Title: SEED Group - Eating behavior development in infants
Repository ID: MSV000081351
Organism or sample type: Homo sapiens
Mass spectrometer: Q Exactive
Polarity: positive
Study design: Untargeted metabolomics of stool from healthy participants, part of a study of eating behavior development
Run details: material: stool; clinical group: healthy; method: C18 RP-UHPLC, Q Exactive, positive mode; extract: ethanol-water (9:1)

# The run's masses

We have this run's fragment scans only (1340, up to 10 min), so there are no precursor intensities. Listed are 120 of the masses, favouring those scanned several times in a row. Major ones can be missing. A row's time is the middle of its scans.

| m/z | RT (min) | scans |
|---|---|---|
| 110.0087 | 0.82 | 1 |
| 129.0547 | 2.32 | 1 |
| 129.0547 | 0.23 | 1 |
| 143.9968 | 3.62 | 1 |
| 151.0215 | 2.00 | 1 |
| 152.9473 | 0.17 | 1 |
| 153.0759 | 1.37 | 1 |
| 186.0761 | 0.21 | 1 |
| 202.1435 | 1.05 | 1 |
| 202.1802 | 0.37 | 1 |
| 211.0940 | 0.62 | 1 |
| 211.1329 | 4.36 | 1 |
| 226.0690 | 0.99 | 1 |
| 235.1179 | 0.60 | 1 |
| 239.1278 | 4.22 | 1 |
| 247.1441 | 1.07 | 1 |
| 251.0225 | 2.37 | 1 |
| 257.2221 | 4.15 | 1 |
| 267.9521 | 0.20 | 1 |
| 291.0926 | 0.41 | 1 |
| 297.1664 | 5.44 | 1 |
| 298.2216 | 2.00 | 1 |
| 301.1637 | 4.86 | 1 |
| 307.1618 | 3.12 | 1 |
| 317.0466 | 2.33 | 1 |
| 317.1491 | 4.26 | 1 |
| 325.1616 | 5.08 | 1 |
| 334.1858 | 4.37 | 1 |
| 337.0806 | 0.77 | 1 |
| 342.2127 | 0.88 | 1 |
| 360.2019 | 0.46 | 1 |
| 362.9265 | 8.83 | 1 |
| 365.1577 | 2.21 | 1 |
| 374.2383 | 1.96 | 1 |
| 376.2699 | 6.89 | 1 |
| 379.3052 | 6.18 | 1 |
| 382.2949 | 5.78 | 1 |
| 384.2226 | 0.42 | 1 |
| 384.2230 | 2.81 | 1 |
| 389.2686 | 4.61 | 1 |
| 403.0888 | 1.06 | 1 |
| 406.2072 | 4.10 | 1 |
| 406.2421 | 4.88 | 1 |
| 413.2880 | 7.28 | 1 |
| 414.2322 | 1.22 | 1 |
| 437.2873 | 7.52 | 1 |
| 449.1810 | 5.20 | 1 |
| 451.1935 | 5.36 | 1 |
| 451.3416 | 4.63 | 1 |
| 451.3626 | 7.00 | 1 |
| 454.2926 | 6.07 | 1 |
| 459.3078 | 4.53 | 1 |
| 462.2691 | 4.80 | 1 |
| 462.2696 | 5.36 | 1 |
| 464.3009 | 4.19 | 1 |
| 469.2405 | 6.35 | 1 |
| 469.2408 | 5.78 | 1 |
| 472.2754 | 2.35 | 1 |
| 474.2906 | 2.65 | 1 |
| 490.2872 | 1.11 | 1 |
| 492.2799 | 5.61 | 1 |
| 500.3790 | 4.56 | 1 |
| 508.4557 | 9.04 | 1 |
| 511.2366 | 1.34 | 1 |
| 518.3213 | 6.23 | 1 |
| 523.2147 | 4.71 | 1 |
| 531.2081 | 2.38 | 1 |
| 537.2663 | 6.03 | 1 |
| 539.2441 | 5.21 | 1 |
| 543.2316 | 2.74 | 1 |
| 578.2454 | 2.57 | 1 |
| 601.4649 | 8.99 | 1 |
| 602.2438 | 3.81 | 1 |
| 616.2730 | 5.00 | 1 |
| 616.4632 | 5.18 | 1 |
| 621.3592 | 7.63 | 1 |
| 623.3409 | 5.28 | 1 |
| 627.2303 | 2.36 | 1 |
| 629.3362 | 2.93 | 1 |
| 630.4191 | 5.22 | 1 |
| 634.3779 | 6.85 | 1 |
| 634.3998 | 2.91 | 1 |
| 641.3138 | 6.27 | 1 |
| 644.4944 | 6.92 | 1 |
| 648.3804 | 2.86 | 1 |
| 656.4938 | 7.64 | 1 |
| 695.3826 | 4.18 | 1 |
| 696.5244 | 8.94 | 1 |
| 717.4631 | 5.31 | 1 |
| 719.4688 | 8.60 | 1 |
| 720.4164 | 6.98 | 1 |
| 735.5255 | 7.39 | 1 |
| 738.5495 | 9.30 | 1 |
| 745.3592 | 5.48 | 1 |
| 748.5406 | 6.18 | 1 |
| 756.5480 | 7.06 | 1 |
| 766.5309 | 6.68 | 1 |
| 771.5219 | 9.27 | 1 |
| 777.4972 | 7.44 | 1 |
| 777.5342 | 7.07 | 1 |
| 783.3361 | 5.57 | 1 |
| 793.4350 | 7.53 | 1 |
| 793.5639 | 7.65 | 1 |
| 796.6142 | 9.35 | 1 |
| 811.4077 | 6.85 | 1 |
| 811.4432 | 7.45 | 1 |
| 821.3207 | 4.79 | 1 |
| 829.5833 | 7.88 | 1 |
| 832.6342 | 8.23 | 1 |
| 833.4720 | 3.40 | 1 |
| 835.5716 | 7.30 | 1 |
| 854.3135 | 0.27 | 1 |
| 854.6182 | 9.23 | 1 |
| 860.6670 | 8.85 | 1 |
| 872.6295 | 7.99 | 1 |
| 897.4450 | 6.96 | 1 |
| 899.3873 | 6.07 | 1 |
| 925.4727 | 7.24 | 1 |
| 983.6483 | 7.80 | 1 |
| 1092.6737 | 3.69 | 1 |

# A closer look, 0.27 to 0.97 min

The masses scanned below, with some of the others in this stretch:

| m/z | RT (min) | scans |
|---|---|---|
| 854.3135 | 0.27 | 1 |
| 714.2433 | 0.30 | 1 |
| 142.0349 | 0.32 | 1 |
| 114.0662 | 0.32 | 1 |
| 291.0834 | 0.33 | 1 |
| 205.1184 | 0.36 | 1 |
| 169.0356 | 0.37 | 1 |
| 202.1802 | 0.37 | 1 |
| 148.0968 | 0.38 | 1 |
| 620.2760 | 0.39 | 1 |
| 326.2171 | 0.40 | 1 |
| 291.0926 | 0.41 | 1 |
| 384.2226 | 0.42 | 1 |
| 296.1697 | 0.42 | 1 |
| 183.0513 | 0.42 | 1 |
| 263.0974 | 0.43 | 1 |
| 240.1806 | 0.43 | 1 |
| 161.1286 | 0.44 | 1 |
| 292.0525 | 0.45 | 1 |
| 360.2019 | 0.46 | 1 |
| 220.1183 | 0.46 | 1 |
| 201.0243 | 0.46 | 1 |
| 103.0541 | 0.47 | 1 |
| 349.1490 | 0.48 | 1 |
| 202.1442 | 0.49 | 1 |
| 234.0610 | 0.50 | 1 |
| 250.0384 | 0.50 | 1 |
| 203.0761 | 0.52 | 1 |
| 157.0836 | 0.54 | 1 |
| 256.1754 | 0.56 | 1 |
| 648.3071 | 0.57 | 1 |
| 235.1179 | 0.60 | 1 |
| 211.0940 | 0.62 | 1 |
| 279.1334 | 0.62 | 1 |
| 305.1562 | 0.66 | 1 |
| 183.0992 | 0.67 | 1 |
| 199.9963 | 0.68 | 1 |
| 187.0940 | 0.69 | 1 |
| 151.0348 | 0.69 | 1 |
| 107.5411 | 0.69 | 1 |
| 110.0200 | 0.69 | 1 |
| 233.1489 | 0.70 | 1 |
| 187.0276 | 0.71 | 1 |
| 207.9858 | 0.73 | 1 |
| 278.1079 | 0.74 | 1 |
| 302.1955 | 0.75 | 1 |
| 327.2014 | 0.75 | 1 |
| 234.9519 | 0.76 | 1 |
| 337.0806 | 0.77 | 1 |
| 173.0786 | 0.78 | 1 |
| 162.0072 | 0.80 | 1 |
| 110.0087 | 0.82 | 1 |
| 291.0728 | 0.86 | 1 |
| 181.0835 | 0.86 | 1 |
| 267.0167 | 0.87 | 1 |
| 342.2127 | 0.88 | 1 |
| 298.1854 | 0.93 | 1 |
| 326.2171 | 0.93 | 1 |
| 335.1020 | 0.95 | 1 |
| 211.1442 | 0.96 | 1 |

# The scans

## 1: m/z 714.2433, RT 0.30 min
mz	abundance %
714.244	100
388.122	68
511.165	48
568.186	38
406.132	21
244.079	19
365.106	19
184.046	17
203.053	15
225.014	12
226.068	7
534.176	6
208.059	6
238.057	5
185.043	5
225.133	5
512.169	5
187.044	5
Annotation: Formula C26H45NO20, ion [M+Na]+. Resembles Glycan A-Type II Tetrasaccharide (C1(OC2C(CO)OC(O)C(O)C2O)OC(CO)C(O)C(OC2OC(CO)C(O)C(O)C2NC(C)=O)C1OC1OC(C)C(O)C(O)C1O) but not peak for peak; possibly an isomer. (Organic oxygen compounds > Organooxygen compounds).
Assigned peaks:
  185.043 C6H10NaO5+
  203.053 C6H12NaO6+
  226.068 C8H13NNaO5+
  244.079 C8H15NNaO6+
  365.106 C12H22NaO11+
  388.122 C14H23NNaO10+
  406.132 C14H25NNaO11+
  568.186 C20H35NNaO16+
  714.244 C26H45NNaO20+ precursor

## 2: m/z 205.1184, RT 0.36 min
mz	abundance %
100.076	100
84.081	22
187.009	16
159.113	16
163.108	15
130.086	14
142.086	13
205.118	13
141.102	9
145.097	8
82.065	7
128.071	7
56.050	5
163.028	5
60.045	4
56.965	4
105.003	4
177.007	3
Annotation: C8H17N2O4+; most likely C8H16N2O4 as [M+H]+. No structure assigned. Class: Carboxylic acids and derivatives.
Assigned peaks:
  56.050 C3H6N+
  82.065 C5H8N+
  84.081 C5H10N+
  100.076 C5H10NO+
  128.071 C6H10NO2+
  130.086 C6H12NO2+
  141.102 C7H13N2O+
  142.086 C7H12NO2+
  145.097 C6H13N2O2+
  159.113 C7H15N2O2+
  163.108 C6H15N2O3+
  205.118 C8H17N2O4+ precursor
Ranked candidates for C8H16N2O4 [M+H]+:
  N(6)-acetyl-N(6)-hydroxy-lysine, CC(=O)N(O)CCCCC(N)C(=O)O, p=0.34
  not listed, p=0.66

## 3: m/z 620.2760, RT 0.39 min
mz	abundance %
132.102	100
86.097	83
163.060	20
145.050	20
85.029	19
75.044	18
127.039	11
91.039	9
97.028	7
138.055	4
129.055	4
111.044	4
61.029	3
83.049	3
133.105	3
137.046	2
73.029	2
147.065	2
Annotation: Tentative composition C24H46NO17+. Another ion of the same compound would help confirm this.
Assigned peaks:
  75.044 C3H7O2+
  85.029 C4H5O2+
  86.097 C5H12N+
  91.039 C3H7O3+
  97.028 C5H5O2+
  127.039 C6H7O3+
  132.102 C6H14NO2+
  145.050 C6H9O4+
  163.060 C6H11O5+

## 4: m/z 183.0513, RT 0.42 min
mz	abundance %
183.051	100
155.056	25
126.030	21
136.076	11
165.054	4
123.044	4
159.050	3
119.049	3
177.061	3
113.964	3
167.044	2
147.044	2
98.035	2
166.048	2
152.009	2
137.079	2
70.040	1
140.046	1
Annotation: C6H7N4O3+; most likely C6H6N4O3 as [M+H]+. No structure assigned.
Assigned peaks:
  98.035 C3H4N3O+
  126.030 C4H4N3O2+
  140.046 C5H6N3O2+
  155.056 C5H7N4O2+
  183.051 C6H7N4O3+ precursor
Ranked candidates for C6H6N4O3 [M+H]+:
  1-methyluric acid, Cn1c(=O)[nH]c2[nH]c(=O)[nH]c2c1=O, p=0.26
  CN1C(=O)NC(=N)C(=NC=O)C1=O, p=0.04
  not listed, p=0.70

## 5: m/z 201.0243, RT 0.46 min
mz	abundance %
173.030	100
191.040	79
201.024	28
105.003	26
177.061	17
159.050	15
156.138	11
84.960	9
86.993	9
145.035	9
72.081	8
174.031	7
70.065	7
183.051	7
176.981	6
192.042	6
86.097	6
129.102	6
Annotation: Losses from the precursor: CO to 173.030. No confident formula. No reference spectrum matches.

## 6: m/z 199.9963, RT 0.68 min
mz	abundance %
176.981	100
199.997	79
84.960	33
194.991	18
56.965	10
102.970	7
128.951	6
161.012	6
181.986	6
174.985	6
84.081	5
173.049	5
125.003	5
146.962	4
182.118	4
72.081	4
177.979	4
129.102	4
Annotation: Likely inorganic or metal-containing ion.

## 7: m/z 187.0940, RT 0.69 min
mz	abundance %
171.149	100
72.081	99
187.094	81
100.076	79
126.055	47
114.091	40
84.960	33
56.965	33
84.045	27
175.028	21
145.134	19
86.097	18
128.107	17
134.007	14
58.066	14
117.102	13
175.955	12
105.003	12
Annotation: By mass alone: 126.055 C6H8NO2+, 117.102 C5H13N2O+, 114.091 C6H12NO+, 58.066 C3H8N+. No confident formula. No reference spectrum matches.

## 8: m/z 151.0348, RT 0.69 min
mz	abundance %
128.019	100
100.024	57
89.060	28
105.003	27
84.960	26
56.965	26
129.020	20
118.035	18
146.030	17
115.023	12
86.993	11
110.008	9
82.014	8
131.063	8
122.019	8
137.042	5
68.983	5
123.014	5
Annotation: Probably not a sample metabolite as such: magnesium adduct ion, MgC5H7N2O2+.

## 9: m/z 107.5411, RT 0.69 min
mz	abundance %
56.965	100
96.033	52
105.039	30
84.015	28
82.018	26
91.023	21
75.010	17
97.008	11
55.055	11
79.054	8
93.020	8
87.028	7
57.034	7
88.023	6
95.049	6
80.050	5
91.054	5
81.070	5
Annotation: No confident formula. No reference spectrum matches.

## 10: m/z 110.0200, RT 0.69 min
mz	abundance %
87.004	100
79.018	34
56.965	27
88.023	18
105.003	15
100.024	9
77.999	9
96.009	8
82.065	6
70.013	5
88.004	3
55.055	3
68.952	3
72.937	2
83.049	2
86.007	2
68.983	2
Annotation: Likely inorganic or metal-containing ion. This scan alone may not settle the call.

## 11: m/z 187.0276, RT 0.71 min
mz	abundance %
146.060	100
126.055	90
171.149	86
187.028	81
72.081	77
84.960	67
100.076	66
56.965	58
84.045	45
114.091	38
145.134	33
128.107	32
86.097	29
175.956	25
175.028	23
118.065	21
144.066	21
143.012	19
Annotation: By mass alone: 126.055 C6H8NO2+, 84.045 C4H6NO+. Often a marker: 84.045 (glutamate or glutamine fragment); isomers are possible. No confident formula. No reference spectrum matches.

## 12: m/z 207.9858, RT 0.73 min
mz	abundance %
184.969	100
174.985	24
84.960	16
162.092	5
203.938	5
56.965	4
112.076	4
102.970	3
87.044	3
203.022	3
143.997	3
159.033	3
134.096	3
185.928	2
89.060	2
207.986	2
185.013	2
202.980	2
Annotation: Likely inorganic or metal-containing ion.

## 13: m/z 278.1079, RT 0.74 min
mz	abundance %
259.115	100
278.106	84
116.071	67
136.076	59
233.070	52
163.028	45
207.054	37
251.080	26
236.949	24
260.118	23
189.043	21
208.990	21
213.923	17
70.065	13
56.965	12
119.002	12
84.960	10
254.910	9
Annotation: By mass alone: 70.065 C4H8N+. No confident formula. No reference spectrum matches.

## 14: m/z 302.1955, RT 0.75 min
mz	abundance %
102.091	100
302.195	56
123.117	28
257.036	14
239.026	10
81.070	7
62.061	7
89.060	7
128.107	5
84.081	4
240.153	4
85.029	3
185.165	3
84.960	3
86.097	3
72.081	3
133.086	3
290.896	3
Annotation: Tentatively CC1(C)CC(OC(=O)CCC(=O)O)CC(C)(C)N1CCO (C15H27NO5, [M+H]+).
Assigned peaks:
  62.061 C2H8NO+
  81.070 C6H9+
  89.060 C4H9O2+
  102.091 C5H12NO+
  123.117 C9H15+
  128.107 C7H14NO+
  302.195 C15H28NO5+ precursor
Ranked candidates for C15H27NO5 [M+H]+:
  CC1(C)CC(OC(=O)CCC(=O)O)CC(C)(C)N1CCO, p=0.62
  CC1(C)CC(O)CC(C)(C)N1CCOC(=O)CCC(=O)O, p=0.05
  CCON1C(C)(C)CC(OC(=O)CCC(=O)O)CC1(C)C, p=0.04
  CC(O)N1C(C)(C)CC(OC(=O)CCC(=O)O)CC1(C)C, p=0.03
  not listed, p=0.26

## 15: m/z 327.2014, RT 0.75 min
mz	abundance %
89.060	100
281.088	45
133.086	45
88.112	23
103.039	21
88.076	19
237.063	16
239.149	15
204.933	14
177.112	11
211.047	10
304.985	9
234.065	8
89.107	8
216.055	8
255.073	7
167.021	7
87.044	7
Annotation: [M+H]+ of C14H30O8, probably heptaethylene glycol, OCCOCCOCCOCCOCCOCCOCCO. Class: Organooxygen compounds.
Assigned peaks:
  87.044 C4H7O2+
  89.060 C4H9O2+
  103.039 C4H7O3+
  177.112 C8H17O4+
  239.149 C10H23O6+
Ranked candidates for C14H30O8 [M+H]+:
  heptaethylene glycol, OCCOCCOCCOCCOCCOCCOCCO, p=0.90
  not listed, p=0.10

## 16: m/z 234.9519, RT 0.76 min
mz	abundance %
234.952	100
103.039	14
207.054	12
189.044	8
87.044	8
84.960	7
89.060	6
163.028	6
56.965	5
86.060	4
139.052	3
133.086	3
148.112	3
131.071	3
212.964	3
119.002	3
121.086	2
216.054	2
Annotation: No confident formula. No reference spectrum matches.

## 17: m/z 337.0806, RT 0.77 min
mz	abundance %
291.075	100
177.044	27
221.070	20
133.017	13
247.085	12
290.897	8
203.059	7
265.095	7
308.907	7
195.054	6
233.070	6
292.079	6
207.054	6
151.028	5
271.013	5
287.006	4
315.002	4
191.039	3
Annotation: Likely metal adduct ion.

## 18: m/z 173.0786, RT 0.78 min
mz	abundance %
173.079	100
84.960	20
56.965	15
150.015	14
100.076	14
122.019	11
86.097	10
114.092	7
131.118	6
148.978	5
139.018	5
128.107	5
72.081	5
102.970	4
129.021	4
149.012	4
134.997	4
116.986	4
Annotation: By mass alone: 100.076 C5H10NO+. No confident formula. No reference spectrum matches.

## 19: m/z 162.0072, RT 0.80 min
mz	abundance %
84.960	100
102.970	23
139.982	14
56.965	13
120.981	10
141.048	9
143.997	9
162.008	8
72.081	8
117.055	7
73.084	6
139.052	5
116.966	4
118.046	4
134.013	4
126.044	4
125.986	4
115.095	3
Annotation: Likely metal adduct ion.

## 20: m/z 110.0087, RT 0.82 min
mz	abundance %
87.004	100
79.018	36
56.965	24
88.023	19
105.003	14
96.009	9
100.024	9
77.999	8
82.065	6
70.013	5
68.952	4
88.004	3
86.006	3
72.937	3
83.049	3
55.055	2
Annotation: Probably not a sample metabolite as such: magnesium adduct ion, MgC3H4NO2+.

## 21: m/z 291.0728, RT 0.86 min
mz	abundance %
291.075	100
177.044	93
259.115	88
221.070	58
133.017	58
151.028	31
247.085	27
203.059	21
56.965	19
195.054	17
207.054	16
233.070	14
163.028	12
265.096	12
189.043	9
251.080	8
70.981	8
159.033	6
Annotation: Probably not a sample metabolite as such: calcium adduct ion, CaC8H20O7Na+.

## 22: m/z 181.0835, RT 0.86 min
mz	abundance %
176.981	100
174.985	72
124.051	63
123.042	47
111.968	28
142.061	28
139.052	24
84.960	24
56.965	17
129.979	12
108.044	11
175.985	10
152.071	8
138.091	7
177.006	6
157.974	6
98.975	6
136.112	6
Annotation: Tentative composition C8H14NaO3+. Another ion of the same compound would help confirm this.

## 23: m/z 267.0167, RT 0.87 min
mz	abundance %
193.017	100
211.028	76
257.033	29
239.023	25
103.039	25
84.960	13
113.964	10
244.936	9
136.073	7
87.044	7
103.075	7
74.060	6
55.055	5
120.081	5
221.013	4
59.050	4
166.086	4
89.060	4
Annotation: Likely metal adduct ion.

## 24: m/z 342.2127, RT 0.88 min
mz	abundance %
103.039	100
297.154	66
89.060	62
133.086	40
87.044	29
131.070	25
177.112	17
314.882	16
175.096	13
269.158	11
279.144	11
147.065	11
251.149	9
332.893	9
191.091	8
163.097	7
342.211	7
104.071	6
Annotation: Tentatively CCOC(=O)COCCOCCOCCOCCOCCO or a related isomer (C14H28O8, [M+NH4]+).
Assigned peaks:
  87.044 C4H7O2+
  89.060 C4H9O2+
  103.039 C4H7O3+
  131.070 C6H11O3+
  147.065 C6H11O4+
  163.097 C7H15O4+
  175.096 C8H15O4+
  177.112 C8H17O4+
  251.149 C11H23O6+
  279.144 C12H23O7+
  297.154 C12H25O8+
  342.211 C14H32NO8+ precursor
Ranked candidates for C14H28O8 [M+NH4]+:
  CCOC(=O)COCCOCCOCCOCCOCCO, p=0.42
  not listed, p=0.58

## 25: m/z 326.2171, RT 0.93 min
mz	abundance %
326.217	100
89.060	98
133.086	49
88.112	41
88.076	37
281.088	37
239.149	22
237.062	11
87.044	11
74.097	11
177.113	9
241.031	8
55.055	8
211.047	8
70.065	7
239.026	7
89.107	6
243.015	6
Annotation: Tentative composition C14H32NO7+. Another ion of the same compound would help confirm this.
Assigned peaks:
  55.055 C4H7+
  70.065 C4H8N+
  74.097 C4H12N+
  87.044 C4H7O2+
  88.076 C4H10NO+
  88.112 C5H14N+
  89.060 C4H9O2+
  239.149 C10H23O6+
  326.217 C14H32NO7+ precursor

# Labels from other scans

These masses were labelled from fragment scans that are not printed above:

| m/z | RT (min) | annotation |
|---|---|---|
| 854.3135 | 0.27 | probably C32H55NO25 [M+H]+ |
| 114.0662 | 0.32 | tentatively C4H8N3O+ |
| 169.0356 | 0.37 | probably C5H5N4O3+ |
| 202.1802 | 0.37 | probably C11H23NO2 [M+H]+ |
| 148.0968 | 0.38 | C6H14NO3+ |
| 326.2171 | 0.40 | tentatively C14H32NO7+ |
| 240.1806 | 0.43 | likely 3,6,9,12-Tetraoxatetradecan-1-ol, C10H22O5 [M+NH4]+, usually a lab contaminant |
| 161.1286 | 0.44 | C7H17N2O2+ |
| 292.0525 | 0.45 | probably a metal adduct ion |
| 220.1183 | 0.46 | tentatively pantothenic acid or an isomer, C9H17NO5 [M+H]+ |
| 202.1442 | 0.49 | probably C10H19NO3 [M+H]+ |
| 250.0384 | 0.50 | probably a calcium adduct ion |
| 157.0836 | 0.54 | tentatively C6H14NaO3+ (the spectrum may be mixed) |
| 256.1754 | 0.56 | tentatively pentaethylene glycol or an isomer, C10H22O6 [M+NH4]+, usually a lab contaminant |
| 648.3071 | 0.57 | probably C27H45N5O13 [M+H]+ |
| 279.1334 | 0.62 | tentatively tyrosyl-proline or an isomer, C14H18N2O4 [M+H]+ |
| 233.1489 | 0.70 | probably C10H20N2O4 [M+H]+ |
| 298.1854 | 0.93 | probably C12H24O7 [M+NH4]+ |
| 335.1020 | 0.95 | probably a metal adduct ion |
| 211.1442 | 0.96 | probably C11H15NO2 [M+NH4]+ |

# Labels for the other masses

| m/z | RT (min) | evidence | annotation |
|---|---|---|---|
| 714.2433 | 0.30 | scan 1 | tentatively Glycan A-Type II Tetrasaccharide or an isomer, C26H45NO20 [M+Na]+ |
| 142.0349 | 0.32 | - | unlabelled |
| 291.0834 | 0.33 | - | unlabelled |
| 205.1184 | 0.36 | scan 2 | probably C8H16N2O4 [M+H]+ |
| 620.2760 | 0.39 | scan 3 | tentatively C24H46NO17+ |
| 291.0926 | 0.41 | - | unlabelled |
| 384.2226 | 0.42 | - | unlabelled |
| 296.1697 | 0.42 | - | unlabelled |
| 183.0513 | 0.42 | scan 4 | probably C6H6N4O3 [M+H]+ |
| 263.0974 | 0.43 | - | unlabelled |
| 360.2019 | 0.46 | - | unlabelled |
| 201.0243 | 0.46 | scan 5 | unlabelled |
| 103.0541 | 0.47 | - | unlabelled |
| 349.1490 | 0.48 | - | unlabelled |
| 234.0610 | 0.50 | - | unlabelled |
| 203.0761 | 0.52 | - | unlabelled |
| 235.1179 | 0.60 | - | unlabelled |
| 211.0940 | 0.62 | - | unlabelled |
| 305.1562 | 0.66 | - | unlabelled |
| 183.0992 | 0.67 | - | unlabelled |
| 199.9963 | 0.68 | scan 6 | probably an inorganic or metal-containing ion |
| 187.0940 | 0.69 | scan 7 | unlabelled |
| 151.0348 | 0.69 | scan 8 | probably a magnesium adduct ion |
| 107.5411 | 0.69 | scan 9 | unlabelled |
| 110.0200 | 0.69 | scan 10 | probably an inorganic or metal-containing ion |
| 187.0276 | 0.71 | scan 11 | unlabelled |
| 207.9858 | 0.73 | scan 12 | probably an inorganic or metal-containing ion |
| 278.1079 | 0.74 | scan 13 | unlabelled |
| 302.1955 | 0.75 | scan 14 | tentatively CC1(C)CC(OC(=O)CCC(=O)O)CC(C)(C)N1CCO, C15H27NO5 [M+H]+, usually a lab contaminant |
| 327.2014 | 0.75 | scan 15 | likely heptaethylene glycol, C14H30O8 [M+H]+, usually a lab contaminant |
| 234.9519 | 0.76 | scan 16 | unlabelled |
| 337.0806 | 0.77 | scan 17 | probably a metal adduct ion |
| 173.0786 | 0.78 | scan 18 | unlabelled |
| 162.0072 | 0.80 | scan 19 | probably a metal adduct ion |
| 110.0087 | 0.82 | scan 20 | probably a magnesium adduct ion |
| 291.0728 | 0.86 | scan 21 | probably a calcium adduct ion |
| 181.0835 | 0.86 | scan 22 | tentatively C8H14NaO3+ |
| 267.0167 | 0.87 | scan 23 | probably a metal adduct ion |
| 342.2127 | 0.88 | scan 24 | tentatively CCOC(=O)COCCOCCOCCOCCOCCO or an isomer, C14H28O8 [M+NH4]+, usually a lab contaminant |
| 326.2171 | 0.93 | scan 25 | tentatively C14H32NO7+ |